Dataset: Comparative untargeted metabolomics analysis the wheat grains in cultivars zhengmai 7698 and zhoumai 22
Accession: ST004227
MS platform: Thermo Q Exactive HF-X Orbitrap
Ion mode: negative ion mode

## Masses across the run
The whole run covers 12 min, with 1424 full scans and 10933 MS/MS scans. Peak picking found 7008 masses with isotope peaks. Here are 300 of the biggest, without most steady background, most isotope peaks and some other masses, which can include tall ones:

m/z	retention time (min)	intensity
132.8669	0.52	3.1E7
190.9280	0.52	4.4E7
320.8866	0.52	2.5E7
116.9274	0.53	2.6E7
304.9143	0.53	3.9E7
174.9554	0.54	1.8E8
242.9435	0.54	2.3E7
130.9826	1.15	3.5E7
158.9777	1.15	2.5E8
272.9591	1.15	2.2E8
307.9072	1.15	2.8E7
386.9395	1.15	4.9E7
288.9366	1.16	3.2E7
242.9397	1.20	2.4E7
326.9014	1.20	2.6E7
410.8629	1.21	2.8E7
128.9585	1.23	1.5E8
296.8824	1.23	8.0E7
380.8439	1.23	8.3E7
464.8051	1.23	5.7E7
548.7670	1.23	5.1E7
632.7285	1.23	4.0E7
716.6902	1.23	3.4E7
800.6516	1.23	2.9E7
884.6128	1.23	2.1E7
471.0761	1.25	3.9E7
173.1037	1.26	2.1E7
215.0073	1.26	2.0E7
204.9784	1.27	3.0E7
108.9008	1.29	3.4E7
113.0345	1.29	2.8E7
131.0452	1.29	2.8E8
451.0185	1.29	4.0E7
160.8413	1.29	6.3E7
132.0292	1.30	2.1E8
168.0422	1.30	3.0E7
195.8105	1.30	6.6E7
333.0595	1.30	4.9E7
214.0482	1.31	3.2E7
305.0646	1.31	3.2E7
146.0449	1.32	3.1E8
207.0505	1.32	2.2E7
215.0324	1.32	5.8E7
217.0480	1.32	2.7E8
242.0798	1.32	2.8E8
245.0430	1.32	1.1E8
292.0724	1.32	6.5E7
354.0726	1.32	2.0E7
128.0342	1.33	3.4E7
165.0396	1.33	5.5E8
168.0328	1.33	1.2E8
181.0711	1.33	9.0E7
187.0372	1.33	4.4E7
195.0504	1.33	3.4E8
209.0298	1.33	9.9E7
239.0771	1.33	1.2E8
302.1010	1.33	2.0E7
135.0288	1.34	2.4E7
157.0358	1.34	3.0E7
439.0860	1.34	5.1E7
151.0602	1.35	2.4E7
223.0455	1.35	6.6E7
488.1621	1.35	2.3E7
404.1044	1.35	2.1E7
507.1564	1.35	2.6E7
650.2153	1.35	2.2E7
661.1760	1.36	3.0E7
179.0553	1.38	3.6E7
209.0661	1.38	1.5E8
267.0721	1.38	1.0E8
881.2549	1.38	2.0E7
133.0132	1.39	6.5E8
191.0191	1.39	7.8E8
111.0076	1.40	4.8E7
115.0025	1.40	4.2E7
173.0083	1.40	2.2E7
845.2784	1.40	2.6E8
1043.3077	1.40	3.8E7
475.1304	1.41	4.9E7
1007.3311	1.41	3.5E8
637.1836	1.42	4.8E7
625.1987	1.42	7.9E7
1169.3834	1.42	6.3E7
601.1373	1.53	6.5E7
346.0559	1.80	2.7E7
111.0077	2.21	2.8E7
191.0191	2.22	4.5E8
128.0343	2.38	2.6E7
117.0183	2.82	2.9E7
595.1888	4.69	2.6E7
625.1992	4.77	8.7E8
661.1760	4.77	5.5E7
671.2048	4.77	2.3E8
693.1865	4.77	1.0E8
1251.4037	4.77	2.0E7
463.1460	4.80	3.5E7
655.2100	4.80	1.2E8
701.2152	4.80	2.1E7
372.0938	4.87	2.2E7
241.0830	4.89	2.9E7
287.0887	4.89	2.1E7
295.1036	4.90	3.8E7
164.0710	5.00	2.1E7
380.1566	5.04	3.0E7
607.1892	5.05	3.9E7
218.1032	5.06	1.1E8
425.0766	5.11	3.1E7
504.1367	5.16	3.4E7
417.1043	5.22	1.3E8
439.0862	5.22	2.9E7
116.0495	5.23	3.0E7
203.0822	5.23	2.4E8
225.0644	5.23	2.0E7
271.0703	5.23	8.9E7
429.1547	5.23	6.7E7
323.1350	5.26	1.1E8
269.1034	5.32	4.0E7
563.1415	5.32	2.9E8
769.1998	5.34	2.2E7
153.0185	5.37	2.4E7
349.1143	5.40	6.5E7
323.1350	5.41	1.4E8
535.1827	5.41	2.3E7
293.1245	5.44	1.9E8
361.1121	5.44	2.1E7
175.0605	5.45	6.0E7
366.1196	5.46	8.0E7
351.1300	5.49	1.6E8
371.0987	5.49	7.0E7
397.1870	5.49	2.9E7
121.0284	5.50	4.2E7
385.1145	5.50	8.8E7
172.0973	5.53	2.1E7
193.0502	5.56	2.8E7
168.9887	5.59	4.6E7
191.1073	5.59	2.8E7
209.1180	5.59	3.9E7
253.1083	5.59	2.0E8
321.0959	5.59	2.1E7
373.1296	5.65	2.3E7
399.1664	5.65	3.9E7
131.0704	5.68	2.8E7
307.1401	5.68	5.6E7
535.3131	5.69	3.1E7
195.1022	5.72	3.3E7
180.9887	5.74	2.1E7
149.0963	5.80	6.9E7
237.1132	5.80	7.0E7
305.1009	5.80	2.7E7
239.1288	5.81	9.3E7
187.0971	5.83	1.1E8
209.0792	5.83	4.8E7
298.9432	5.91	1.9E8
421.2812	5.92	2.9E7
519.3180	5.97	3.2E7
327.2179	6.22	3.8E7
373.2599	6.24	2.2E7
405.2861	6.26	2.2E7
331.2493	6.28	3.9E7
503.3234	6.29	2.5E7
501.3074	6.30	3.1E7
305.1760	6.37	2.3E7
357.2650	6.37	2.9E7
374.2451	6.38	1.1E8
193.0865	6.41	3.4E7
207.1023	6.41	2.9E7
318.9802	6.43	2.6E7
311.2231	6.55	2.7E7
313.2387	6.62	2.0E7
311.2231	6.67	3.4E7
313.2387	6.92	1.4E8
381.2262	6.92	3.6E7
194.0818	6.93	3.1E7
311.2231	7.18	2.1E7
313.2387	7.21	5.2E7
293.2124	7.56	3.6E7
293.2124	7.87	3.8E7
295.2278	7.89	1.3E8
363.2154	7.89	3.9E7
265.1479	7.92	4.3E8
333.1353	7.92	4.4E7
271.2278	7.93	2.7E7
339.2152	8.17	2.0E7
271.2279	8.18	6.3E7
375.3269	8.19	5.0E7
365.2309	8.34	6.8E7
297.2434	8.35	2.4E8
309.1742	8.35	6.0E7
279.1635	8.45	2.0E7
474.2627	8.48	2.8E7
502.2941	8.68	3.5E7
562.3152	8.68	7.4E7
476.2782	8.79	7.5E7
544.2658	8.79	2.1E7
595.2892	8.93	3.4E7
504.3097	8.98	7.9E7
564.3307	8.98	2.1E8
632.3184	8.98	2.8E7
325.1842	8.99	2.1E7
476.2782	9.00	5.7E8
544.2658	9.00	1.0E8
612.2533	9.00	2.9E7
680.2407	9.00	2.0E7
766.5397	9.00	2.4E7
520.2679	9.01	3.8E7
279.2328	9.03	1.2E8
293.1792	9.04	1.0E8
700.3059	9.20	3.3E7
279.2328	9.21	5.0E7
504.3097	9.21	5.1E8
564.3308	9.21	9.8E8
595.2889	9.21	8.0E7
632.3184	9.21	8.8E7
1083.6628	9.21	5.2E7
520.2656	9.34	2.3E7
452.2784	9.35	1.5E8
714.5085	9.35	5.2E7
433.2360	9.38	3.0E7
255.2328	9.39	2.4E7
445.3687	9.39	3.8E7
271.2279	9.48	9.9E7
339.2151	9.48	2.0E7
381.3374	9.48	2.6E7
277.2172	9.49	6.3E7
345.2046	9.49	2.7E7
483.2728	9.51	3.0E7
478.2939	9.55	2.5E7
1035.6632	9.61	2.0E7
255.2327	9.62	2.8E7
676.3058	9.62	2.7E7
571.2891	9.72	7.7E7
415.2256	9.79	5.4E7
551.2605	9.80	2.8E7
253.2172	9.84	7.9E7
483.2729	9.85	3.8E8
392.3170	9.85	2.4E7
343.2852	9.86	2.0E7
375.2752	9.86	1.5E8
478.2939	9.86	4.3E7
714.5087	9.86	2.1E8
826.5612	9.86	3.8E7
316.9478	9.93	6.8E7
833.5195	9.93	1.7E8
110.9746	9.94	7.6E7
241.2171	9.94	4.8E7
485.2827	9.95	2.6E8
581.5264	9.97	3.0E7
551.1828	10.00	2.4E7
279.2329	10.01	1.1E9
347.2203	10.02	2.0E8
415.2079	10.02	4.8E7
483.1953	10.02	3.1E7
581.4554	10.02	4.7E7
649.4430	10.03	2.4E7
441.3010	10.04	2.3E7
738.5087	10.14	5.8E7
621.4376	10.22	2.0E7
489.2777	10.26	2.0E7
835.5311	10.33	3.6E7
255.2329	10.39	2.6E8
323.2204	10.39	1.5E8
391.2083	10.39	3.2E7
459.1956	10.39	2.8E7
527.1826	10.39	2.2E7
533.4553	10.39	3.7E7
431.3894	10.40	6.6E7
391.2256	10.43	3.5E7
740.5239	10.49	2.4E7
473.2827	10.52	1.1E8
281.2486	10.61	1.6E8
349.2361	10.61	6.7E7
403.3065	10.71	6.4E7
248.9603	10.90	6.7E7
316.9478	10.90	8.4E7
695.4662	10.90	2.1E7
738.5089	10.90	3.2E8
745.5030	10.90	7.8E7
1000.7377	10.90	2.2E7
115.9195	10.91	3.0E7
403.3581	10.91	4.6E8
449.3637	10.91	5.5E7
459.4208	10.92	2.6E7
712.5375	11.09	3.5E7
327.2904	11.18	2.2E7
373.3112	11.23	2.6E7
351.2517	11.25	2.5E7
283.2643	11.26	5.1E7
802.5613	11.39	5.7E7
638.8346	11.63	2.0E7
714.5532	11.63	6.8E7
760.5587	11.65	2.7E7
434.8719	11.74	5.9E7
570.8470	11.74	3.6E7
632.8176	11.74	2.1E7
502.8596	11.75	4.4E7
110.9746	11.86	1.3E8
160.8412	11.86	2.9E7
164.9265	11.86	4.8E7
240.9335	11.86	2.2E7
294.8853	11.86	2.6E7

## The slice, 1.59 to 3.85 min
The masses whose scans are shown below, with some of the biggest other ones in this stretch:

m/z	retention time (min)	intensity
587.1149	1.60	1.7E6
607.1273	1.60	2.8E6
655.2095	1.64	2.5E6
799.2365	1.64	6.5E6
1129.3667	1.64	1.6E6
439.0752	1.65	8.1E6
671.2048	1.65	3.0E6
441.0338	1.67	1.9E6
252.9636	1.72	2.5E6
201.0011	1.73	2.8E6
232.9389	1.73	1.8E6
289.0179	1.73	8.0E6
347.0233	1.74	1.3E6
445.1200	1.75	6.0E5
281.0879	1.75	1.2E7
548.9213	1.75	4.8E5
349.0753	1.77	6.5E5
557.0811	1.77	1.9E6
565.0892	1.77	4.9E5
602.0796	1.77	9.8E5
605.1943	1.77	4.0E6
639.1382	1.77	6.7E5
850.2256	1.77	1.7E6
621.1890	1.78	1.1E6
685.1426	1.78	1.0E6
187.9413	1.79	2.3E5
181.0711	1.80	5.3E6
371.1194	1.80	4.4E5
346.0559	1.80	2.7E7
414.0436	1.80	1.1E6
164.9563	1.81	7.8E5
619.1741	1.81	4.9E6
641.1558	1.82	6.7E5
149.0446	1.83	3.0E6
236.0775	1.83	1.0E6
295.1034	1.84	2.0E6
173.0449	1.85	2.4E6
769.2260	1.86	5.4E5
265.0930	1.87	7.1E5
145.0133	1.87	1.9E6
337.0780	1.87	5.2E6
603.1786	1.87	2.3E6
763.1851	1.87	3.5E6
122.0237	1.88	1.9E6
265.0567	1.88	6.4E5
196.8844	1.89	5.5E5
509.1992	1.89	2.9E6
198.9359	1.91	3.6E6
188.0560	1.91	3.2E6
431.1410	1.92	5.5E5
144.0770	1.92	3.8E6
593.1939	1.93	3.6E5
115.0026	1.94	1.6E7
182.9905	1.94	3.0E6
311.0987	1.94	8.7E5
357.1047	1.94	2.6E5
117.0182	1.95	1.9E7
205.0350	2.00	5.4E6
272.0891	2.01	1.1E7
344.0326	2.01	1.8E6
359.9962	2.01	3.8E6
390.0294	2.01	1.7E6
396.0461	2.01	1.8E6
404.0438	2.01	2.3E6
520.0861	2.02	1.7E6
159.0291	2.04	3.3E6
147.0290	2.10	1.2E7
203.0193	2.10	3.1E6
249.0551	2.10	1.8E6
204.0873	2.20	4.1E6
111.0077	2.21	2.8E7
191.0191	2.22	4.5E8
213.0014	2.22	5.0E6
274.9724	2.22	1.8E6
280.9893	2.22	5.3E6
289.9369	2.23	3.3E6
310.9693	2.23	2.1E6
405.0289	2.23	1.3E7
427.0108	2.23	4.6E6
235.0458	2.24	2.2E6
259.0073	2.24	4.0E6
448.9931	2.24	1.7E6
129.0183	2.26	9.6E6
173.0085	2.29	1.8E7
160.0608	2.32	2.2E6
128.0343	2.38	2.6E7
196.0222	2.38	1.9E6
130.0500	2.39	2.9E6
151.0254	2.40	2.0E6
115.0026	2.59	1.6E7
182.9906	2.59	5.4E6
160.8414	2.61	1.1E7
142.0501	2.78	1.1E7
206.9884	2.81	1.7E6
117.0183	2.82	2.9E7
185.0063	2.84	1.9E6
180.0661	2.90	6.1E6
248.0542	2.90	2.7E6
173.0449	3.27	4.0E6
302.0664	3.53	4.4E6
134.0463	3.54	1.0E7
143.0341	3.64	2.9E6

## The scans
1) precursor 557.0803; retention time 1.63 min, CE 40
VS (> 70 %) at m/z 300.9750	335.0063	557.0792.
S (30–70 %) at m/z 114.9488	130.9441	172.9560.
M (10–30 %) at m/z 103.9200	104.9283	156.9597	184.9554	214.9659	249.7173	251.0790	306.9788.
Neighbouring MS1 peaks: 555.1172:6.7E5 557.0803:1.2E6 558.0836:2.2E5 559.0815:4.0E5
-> Likely inorganic or metal-containing ion.

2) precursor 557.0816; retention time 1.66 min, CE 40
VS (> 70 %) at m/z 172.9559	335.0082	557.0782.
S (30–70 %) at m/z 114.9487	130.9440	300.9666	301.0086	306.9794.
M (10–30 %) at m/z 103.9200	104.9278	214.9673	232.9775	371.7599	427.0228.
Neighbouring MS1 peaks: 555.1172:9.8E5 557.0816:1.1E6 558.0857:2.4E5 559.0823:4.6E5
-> Likely inorganic or metal-containing ion.

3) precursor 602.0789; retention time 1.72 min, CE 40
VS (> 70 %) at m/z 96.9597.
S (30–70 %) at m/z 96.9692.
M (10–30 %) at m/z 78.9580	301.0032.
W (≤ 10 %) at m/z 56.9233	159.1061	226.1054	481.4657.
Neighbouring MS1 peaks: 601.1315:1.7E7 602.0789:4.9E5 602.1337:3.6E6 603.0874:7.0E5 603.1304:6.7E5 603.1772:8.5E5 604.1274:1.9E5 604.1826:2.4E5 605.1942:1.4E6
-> Likely inorganic or metal-containing ion. The spectrum may be mixed.

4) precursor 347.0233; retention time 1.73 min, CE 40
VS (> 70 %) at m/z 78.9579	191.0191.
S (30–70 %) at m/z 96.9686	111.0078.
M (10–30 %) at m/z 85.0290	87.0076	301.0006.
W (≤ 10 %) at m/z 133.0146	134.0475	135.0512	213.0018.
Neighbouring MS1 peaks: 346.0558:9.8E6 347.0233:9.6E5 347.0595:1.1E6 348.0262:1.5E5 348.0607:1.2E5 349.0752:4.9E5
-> Likely magnesium adduct ion: MgC8H16O11Cl-. The spectrum may be mixed.

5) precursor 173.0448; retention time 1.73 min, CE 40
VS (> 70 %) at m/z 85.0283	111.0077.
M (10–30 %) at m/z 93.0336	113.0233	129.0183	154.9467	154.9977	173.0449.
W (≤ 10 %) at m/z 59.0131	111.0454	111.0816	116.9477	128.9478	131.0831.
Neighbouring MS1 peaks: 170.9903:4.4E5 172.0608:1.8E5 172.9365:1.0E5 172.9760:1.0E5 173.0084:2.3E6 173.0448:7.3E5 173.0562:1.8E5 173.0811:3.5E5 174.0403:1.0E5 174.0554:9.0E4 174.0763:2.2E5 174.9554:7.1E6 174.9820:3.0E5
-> Tentative composition C7H9O5-. The spectrum may be mixed.
Assigned peaks: m/z 173.0449 C7H9O5- (precursor); m/z 129.0183 C5H5O4-; m/z 113.0233 C5H5O3-; m/z 111.0454 C6H7O2-; m/z 111.0077 C5H3O3-; m/z 93.0336 C6H5O-; m/z 85.0283 C4H5O2-; m/z 59.0131 C2H3O2-

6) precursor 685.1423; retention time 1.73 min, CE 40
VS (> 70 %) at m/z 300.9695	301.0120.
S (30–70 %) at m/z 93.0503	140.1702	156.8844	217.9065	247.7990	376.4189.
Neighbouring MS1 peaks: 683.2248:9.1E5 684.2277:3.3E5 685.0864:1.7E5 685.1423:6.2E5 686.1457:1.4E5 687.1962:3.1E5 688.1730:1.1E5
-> Tentative composition C32H29O17-. A better scan would help confirm this. Some main peaks are unassigned, so the spectrum may be mixed.

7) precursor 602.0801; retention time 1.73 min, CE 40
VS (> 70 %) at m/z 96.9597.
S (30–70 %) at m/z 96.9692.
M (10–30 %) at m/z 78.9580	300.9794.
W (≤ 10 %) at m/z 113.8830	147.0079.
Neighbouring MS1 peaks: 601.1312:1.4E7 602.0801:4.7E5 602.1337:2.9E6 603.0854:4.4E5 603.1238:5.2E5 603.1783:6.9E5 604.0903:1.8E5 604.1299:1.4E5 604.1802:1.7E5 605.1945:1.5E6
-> Likely inorganic or metal-containing ion. The spectrum may be mixed.

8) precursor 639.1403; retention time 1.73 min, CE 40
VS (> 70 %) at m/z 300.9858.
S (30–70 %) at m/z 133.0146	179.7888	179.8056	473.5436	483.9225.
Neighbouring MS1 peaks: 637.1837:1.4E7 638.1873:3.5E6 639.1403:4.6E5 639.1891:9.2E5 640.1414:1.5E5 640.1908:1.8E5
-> Likely inorganic or metal-containing ion. The spectrum may be mixed.

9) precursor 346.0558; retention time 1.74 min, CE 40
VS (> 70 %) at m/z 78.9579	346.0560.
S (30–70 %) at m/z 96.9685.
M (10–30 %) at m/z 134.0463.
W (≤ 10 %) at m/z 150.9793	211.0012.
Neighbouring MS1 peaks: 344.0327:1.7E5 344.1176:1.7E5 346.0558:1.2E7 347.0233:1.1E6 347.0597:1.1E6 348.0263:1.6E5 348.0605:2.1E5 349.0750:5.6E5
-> [M-H]-, C10H14N5O7P, c12ncnc(N)c1ncn2C1OC(COP(=O)(O)O)C(O)C1O, adenosine 5'-monophosphate [level 2] The spectrum does not separate it from 3'-AMP (Nc1ncnc2c1ncn2C1OC(CO)C(OP(=O)(O)O)C1O). (Purine nucleotides).
Assigned peaks: m/z 346.0560 C10H13N5O7P- (precursor); m/z 211.0012 C6H4N4O3P-; m/z 150.9793 C3H4O5P-; m/z 134.0463 C5H4N5-; m/z 96.9685 H2O4P-; m/z 78.9579 O3P-

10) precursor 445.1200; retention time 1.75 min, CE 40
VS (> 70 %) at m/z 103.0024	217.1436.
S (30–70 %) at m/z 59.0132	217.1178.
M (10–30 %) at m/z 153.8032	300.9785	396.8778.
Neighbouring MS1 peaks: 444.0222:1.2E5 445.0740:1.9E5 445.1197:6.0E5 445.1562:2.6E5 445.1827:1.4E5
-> Tentative composition C15H25O15-. A better scan would help confirm this.
Assigned peaks: m/z 217.1436 C11H21O4-; m/z 103.0024 C3H3O4-; m/z 59.0132 C2H3O2-

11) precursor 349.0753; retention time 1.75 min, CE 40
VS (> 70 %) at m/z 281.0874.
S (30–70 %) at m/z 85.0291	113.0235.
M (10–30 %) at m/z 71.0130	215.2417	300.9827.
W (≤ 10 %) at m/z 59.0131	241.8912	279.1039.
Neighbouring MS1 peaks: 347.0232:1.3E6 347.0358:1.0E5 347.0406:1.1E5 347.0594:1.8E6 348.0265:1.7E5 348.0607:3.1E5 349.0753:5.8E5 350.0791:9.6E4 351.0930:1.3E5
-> Ion formula C11H18NaO11-; adduct and structure open. This ion alone may not settle the call.

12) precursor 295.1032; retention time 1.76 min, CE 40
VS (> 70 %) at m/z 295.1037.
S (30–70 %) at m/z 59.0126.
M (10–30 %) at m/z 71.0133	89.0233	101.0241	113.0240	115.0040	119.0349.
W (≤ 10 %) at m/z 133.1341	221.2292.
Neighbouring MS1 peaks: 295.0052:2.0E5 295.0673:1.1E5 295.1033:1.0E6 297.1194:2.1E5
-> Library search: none. No confident formula.

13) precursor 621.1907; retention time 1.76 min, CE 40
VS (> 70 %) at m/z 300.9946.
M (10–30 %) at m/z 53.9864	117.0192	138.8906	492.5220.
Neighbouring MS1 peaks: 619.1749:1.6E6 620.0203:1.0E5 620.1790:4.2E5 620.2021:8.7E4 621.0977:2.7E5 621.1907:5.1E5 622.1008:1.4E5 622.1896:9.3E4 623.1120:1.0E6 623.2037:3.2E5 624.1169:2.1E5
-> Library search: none. Candidate ion formulas, none certain: C21H38N2O17P-, score 0.10.

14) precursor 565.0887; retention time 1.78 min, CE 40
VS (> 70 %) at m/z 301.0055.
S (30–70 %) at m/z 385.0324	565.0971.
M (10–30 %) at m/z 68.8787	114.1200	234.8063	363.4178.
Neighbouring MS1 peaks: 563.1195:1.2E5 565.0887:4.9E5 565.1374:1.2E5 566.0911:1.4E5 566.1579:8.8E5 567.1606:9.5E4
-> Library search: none. Candidate ion formulas, none certain: C30H17N2O10-, score 0.19.

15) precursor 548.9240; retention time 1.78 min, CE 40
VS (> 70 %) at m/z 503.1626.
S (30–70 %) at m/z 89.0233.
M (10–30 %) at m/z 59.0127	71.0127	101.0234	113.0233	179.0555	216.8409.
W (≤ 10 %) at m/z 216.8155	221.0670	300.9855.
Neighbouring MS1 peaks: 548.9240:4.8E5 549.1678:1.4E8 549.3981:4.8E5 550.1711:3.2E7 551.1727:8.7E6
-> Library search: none. No confident formula. The spectrum may be mixed.

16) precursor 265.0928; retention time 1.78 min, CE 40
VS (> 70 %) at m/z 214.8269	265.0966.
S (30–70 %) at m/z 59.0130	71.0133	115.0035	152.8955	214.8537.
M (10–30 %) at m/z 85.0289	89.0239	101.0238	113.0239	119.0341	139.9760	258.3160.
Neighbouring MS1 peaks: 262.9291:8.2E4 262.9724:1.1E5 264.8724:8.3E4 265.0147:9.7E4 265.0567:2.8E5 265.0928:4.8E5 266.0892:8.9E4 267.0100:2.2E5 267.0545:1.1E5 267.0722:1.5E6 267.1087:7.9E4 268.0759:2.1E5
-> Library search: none. No confident formula. Losses from the precursor: C6H10O4 to 119.0341, C6H12O6 to 85.0289.

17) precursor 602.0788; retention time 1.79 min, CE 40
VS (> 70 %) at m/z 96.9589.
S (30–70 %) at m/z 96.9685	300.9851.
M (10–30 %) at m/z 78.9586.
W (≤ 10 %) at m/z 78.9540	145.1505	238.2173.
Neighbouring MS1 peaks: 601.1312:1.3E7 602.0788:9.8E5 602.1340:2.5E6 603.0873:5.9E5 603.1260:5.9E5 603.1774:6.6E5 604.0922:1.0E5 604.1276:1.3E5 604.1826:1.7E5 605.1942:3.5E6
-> Likely inorganic or metal-containing ion. The spectrum may be mixed.

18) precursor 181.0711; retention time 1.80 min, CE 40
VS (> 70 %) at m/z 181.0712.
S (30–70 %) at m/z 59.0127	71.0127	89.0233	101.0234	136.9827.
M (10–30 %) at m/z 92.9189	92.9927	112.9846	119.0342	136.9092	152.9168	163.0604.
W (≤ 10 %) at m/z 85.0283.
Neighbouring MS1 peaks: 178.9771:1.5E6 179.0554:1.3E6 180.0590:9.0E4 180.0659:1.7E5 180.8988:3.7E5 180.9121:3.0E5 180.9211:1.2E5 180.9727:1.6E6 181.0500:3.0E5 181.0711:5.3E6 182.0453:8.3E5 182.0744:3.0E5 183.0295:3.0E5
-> Ion formula C6H13O6-; adduct and structure open. A better scan would help confirm this.
Assigned peaks: m/z 181.0712 C6H13O6- (precursor); m/z 163.0604 C6H11O5-; m/z 119.0342 C4H7O4-; m/z 101.0234 C4H5O3-; m/z 89.0233 C3H5O3-; m/z 85.0283 C4H5O2-; m/z 71.0127 C3H3O2-; m/z 59.0127 C2H3O2-

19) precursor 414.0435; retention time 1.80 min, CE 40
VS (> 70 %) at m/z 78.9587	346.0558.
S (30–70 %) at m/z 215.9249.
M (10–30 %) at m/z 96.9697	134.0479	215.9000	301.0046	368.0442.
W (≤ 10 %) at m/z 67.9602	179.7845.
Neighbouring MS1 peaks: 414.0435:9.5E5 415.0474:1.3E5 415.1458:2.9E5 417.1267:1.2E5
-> Appears at about the same time as scan 9, and together they fit one molecule, C10H14N5O7P, as [M-H]- there and [M-H+HCOONa]- here. That would make the ion C11H14N5NaO9P-.

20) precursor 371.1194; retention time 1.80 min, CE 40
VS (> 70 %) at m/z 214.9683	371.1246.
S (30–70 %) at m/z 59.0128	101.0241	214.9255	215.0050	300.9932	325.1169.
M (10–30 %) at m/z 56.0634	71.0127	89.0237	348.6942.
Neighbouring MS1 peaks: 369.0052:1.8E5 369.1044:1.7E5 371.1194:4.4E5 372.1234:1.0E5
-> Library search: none. No confident formula.

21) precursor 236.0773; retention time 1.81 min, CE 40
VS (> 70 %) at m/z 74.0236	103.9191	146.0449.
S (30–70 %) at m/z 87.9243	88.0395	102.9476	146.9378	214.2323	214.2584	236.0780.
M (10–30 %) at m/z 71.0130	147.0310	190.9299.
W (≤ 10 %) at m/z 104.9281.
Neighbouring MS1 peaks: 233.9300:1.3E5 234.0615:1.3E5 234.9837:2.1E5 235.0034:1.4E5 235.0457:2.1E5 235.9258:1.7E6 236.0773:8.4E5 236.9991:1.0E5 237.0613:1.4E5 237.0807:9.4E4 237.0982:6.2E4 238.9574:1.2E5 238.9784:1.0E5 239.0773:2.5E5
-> Ion formula C8H14NO7-; adduct and structure open. A better scan would help confirm this. Some main peaks are unassigned, so the spectrum may be mixed. The spectrum may be mixed.

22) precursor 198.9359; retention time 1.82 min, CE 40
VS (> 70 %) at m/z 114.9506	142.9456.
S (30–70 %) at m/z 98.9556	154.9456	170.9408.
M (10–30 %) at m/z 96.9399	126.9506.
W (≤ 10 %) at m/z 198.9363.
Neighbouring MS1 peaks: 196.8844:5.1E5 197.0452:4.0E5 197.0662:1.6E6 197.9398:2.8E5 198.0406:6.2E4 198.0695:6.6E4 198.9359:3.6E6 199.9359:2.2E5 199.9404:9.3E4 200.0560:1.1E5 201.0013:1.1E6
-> Likely inorganic or metal-containing ion.

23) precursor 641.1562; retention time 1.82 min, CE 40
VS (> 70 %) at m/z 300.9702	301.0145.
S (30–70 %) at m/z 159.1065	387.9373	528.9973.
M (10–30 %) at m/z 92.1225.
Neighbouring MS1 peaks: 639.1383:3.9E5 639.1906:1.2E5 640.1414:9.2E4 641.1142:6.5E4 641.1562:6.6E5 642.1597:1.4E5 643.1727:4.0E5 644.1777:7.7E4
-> Tentative composition C22H34NaO20-. This ion alone may not settle the call.

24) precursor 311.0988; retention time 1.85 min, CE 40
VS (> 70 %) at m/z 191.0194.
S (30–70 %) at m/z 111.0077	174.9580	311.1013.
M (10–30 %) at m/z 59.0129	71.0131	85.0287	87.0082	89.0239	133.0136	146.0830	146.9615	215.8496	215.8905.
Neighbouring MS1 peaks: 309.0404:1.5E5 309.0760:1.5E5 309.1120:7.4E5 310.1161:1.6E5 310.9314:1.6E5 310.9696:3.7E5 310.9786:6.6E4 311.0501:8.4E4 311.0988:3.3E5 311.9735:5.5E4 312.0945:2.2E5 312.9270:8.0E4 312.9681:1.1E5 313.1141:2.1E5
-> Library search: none. No confident formula. The spectrum may be mixed.

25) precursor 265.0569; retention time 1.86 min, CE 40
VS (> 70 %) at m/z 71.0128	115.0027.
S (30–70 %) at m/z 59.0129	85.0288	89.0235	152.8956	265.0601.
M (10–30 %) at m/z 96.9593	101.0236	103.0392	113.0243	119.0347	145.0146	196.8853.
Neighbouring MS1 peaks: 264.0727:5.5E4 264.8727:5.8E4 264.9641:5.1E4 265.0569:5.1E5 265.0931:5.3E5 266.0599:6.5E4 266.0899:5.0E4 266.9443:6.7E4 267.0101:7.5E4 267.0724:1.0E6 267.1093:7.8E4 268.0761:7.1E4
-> Ion formula C9H13O9-; adduct and structure open.
Assigned peaks: m/z 119.0347 C4H7O4-; m/z 115.0027 C4H3O4-; m/z 113.0243 C5H5O3-; m/z 103.0392 C4H7O3-; m/z 101.0236 C4H5O3-; m/z 89.0235 C3H5O3-; m/z 85.0288 C4H5O2-; m/z 71.0128 C3H3O2-; m/z 59.0129 C2H3O2-

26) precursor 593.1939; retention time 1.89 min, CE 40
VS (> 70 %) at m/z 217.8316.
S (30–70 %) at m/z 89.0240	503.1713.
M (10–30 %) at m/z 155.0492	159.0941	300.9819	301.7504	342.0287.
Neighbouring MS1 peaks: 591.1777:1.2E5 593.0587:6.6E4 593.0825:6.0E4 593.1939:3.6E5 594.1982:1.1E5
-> Tentative composition C21H37O19-. A better scan would help confirm this. Some main peaks are unassigned, so the spectrum may be mixed.

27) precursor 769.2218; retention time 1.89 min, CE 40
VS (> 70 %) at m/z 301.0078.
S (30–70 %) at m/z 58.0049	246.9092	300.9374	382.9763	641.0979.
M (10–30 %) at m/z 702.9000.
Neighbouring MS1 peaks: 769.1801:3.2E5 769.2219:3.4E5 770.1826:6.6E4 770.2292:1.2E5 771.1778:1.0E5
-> Tentative composition C34H41O20-. A better scan would help confirm this.

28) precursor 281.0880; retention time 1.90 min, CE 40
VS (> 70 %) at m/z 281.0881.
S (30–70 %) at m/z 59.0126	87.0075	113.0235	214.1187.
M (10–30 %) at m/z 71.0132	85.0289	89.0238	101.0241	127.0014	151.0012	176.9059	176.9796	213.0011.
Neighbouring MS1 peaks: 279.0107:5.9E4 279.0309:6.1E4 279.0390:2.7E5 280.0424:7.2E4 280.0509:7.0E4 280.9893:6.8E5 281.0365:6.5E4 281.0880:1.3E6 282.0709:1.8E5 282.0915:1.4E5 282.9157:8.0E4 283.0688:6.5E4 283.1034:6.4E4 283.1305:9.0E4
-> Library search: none. No confident formula. Losses from the precursor: C6H12O6 to 101.0241.

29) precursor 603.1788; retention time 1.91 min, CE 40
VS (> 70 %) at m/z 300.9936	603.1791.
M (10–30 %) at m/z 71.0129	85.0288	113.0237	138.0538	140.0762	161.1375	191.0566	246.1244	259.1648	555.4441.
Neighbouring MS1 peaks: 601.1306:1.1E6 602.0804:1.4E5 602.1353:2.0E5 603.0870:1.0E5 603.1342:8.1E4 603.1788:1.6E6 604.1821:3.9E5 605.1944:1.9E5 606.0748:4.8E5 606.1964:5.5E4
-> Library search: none. No confident formula.

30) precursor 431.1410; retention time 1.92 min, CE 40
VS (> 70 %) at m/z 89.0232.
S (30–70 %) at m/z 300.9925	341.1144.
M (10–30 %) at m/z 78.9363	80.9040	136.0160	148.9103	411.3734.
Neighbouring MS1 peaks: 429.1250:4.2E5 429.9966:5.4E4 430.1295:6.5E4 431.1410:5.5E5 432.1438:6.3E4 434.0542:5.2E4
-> Tentative composition C15H27O14-. A better scan would help confirm this. Some main peaks are unassigned, so the spectrum may be mixed.

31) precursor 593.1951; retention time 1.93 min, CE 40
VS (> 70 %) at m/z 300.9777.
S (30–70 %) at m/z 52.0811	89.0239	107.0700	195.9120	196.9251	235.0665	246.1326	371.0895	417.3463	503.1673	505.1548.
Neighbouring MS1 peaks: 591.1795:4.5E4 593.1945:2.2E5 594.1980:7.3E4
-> Tentative composition C21H37O19-. A better scan would help confirm this. Some main peaks are unassigned, so the spectrum may be mixed.

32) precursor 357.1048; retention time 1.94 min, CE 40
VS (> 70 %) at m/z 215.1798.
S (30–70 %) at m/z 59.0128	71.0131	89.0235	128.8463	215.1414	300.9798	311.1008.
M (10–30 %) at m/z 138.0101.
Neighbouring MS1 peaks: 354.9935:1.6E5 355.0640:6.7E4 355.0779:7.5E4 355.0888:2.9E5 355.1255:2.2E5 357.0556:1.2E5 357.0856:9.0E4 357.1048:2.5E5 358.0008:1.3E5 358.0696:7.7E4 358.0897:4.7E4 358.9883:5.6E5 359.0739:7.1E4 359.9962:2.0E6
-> Tentative composition C12H21O12-. This ion alone may not settle the call.

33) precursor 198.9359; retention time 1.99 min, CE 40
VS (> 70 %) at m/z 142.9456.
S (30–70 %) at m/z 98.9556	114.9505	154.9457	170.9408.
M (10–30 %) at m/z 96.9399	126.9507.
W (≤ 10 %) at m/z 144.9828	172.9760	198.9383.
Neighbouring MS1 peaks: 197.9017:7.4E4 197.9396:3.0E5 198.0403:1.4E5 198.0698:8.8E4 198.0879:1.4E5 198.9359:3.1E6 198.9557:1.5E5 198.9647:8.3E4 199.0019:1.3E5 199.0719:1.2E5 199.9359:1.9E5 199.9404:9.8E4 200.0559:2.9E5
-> Likely inorganic or metal-containing ion.

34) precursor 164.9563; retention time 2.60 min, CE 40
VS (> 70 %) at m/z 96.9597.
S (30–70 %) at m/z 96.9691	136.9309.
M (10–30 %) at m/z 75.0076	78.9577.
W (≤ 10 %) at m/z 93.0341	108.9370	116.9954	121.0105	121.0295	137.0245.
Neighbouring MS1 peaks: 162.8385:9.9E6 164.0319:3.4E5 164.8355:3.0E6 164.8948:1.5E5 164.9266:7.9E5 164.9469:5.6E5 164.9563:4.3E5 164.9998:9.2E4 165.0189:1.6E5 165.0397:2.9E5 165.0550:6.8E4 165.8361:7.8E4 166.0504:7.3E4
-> Likely inorganic or metal-containing ion. The spectrum may be mixed.

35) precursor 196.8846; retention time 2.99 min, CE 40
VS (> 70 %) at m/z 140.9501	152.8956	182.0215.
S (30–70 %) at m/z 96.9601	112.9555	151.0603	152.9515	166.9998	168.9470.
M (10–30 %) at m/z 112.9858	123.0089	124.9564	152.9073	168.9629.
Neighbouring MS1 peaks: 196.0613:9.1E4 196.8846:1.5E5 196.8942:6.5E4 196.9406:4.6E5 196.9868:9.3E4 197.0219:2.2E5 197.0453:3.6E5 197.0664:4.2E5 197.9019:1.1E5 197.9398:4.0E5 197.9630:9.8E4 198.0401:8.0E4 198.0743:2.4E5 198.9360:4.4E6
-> Likely inorganic or metal-containing ion. The spectrum may be mixed.

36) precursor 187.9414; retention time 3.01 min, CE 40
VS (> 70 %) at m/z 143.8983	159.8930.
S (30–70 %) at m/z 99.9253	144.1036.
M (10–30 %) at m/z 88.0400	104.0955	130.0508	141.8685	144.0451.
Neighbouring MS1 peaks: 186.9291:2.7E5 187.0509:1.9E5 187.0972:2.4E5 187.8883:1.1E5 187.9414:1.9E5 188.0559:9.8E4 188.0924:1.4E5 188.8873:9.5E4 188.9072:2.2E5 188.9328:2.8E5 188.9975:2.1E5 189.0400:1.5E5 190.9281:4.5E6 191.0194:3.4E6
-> Likely inorganic or metal-containing ion. The spectrum may be mixed.

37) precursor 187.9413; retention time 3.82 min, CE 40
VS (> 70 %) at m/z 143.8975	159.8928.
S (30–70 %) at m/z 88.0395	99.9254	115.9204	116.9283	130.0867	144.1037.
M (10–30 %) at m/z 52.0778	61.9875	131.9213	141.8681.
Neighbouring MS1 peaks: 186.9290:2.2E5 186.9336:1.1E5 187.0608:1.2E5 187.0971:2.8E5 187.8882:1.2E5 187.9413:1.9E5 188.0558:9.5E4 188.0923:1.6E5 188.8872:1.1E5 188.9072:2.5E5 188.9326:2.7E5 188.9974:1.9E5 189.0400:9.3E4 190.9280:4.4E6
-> Likely inorganic or metal-containing ion. The spectrum may be mixed.

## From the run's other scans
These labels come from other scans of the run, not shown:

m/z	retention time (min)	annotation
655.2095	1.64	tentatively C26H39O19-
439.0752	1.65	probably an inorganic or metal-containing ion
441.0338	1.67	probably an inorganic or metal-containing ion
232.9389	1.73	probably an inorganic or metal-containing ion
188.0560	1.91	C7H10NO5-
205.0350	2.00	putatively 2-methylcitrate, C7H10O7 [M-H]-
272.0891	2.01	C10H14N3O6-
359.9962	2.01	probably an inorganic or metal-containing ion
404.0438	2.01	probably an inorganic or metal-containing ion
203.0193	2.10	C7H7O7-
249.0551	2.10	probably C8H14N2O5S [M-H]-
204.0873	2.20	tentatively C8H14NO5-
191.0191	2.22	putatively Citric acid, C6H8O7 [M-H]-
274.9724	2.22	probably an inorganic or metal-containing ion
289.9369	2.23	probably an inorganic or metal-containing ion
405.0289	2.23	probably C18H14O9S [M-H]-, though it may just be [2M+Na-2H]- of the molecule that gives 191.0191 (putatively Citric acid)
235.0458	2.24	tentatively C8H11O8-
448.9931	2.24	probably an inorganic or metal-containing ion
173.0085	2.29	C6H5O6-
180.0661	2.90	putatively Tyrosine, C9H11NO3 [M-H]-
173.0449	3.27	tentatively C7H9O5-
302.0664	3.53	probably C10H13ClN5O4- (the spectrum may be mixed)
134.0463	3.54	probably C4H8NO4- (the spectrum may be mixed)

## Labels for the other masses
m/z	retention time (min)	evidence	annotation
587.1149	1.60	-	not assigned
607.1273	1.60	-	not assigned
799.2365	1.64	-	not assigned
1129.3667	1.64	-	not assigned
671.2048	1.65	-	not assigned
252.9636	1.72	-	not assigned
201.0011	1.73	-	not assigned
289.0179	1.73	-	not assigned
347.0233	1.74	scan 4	probably a magnesium adduct ion
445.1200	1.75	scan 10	tentatively C15H25O15-
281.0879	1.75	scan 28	not assigned
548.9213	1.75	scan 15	not assigned
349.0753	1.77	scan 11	probably C11H18NaO11-
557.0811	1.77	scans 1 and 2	probably an inorganic or metal-containing ion
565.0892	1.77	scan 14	not assigned
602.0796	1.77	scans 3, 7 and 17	probably an inorganic or metal-containing ion
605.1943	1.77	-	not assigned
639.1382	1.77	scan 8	probably an inorganic or metal-containing ion
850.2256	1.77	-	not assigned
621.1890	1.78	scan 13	not assigned
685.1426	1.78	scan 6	tentatively C32H29O17- (the spectrum may be mixed)
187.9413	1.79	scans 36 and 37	probably an inorganic or metal-containing ion
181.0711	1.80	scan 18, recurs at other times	probably C6H13O6- (perhaps background, or a peak's tail)
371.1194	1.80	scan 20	not assigned
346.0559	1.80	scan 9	putatively adenosine 5'-monophosphate or an isomer, C10H14N5O7P [M-H]-
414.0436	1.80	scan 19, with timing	probably [M-H+HCOONa]- of the molecule that gives 346.0559 (putatively adenosine 5'-monophosphate or an isomer)
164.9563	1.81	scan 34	probably an inorganic or metal-containing ion
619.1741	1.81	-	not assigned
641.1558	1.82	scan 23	tentatively C22H34NaO20-
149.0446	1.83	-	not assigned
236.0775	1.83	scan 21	probably C8H14NO7- (the spectrum may be mixed)
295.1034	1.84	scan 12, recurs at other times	not assigned (perhaps background, or a peak's tail)
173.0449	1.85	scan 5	tentatively C7H9O5- (the spectrum may be mixed)
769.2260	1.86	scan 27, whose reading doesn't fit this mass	not assigned
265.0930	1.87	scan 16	not assigned
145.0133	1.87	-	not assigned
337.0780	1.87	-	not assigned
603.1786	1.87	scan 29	not assigned
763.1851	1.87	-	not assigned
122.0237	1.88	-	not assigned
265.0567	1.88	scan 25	C9H13O9-
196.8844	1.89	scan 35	probably an inorganic or metal-containing ion
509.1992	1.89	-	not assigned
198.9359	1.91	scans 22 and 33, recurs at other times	probably an inorganic or metal-containing ion (perhaps background, or a peak's tail)
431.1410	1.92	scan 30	tentatively C15H27O14- (the spectrum may be mixed)
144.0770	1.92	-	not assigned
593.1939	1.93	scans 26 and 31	tentatively C21H37O19- (the spectrum may be mixed)
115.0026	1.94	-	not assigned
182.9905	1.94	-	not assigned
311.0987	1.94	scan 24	not assigned
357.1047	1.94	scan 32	tentatively C12H21O12-
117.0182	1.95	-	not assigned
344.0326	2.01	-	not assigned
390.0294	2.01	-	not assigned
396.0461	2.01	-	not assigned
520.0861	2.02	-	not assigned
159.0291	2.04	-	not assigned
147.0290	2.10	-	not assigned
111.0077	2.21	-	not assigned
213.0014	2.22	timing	probably [M+Na-2H]- of the molecule that gives 191.0191 (putatively Citric acid)
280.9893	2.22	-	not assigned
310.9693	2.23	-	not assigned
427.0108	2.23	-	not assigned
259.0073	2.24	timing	probably [M-H+HCOONa]- of the molecule that gives 191.0191 (putatively Citric acid)
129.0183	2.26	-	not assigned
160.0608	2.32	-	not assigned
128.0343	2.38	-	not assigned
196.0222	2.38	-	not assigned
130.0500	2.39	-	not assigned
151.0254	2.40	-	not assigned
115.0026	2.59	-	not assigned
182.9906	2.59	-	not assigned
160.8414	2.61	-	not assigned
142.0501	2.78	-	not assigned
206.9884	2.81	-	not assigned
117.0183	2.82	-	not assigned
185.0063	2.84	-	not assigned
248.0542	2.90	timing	probably [M-H+HCOONa]- of the molecule that gives 180.0661 (putatively Tyrosine)
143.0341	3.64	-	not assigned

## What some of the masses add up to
- At 1.80 min, 2 masses probably come from one molecule, putatively adenosine 5'-monophosphate or an isomer (C10H14N5O7P): 346.0559 [M-H]- and 414.0436 [M-H+HCOONa]-.
- At 2.22 min, 3 masses probably come from one molecule, putatively Citric acid (C6H8O7): 191.0191 [M-H]-, 213.0014 [M+Na-2H]- and 259.0073 [M-H+HCOONa]-.
- At 2.90 min, 2 masses probably come from one molecule, putatively Tyrosine (C9H11NO3): 180.0661 [M-H]- and 248.0542 [M-H+HCOONa]-.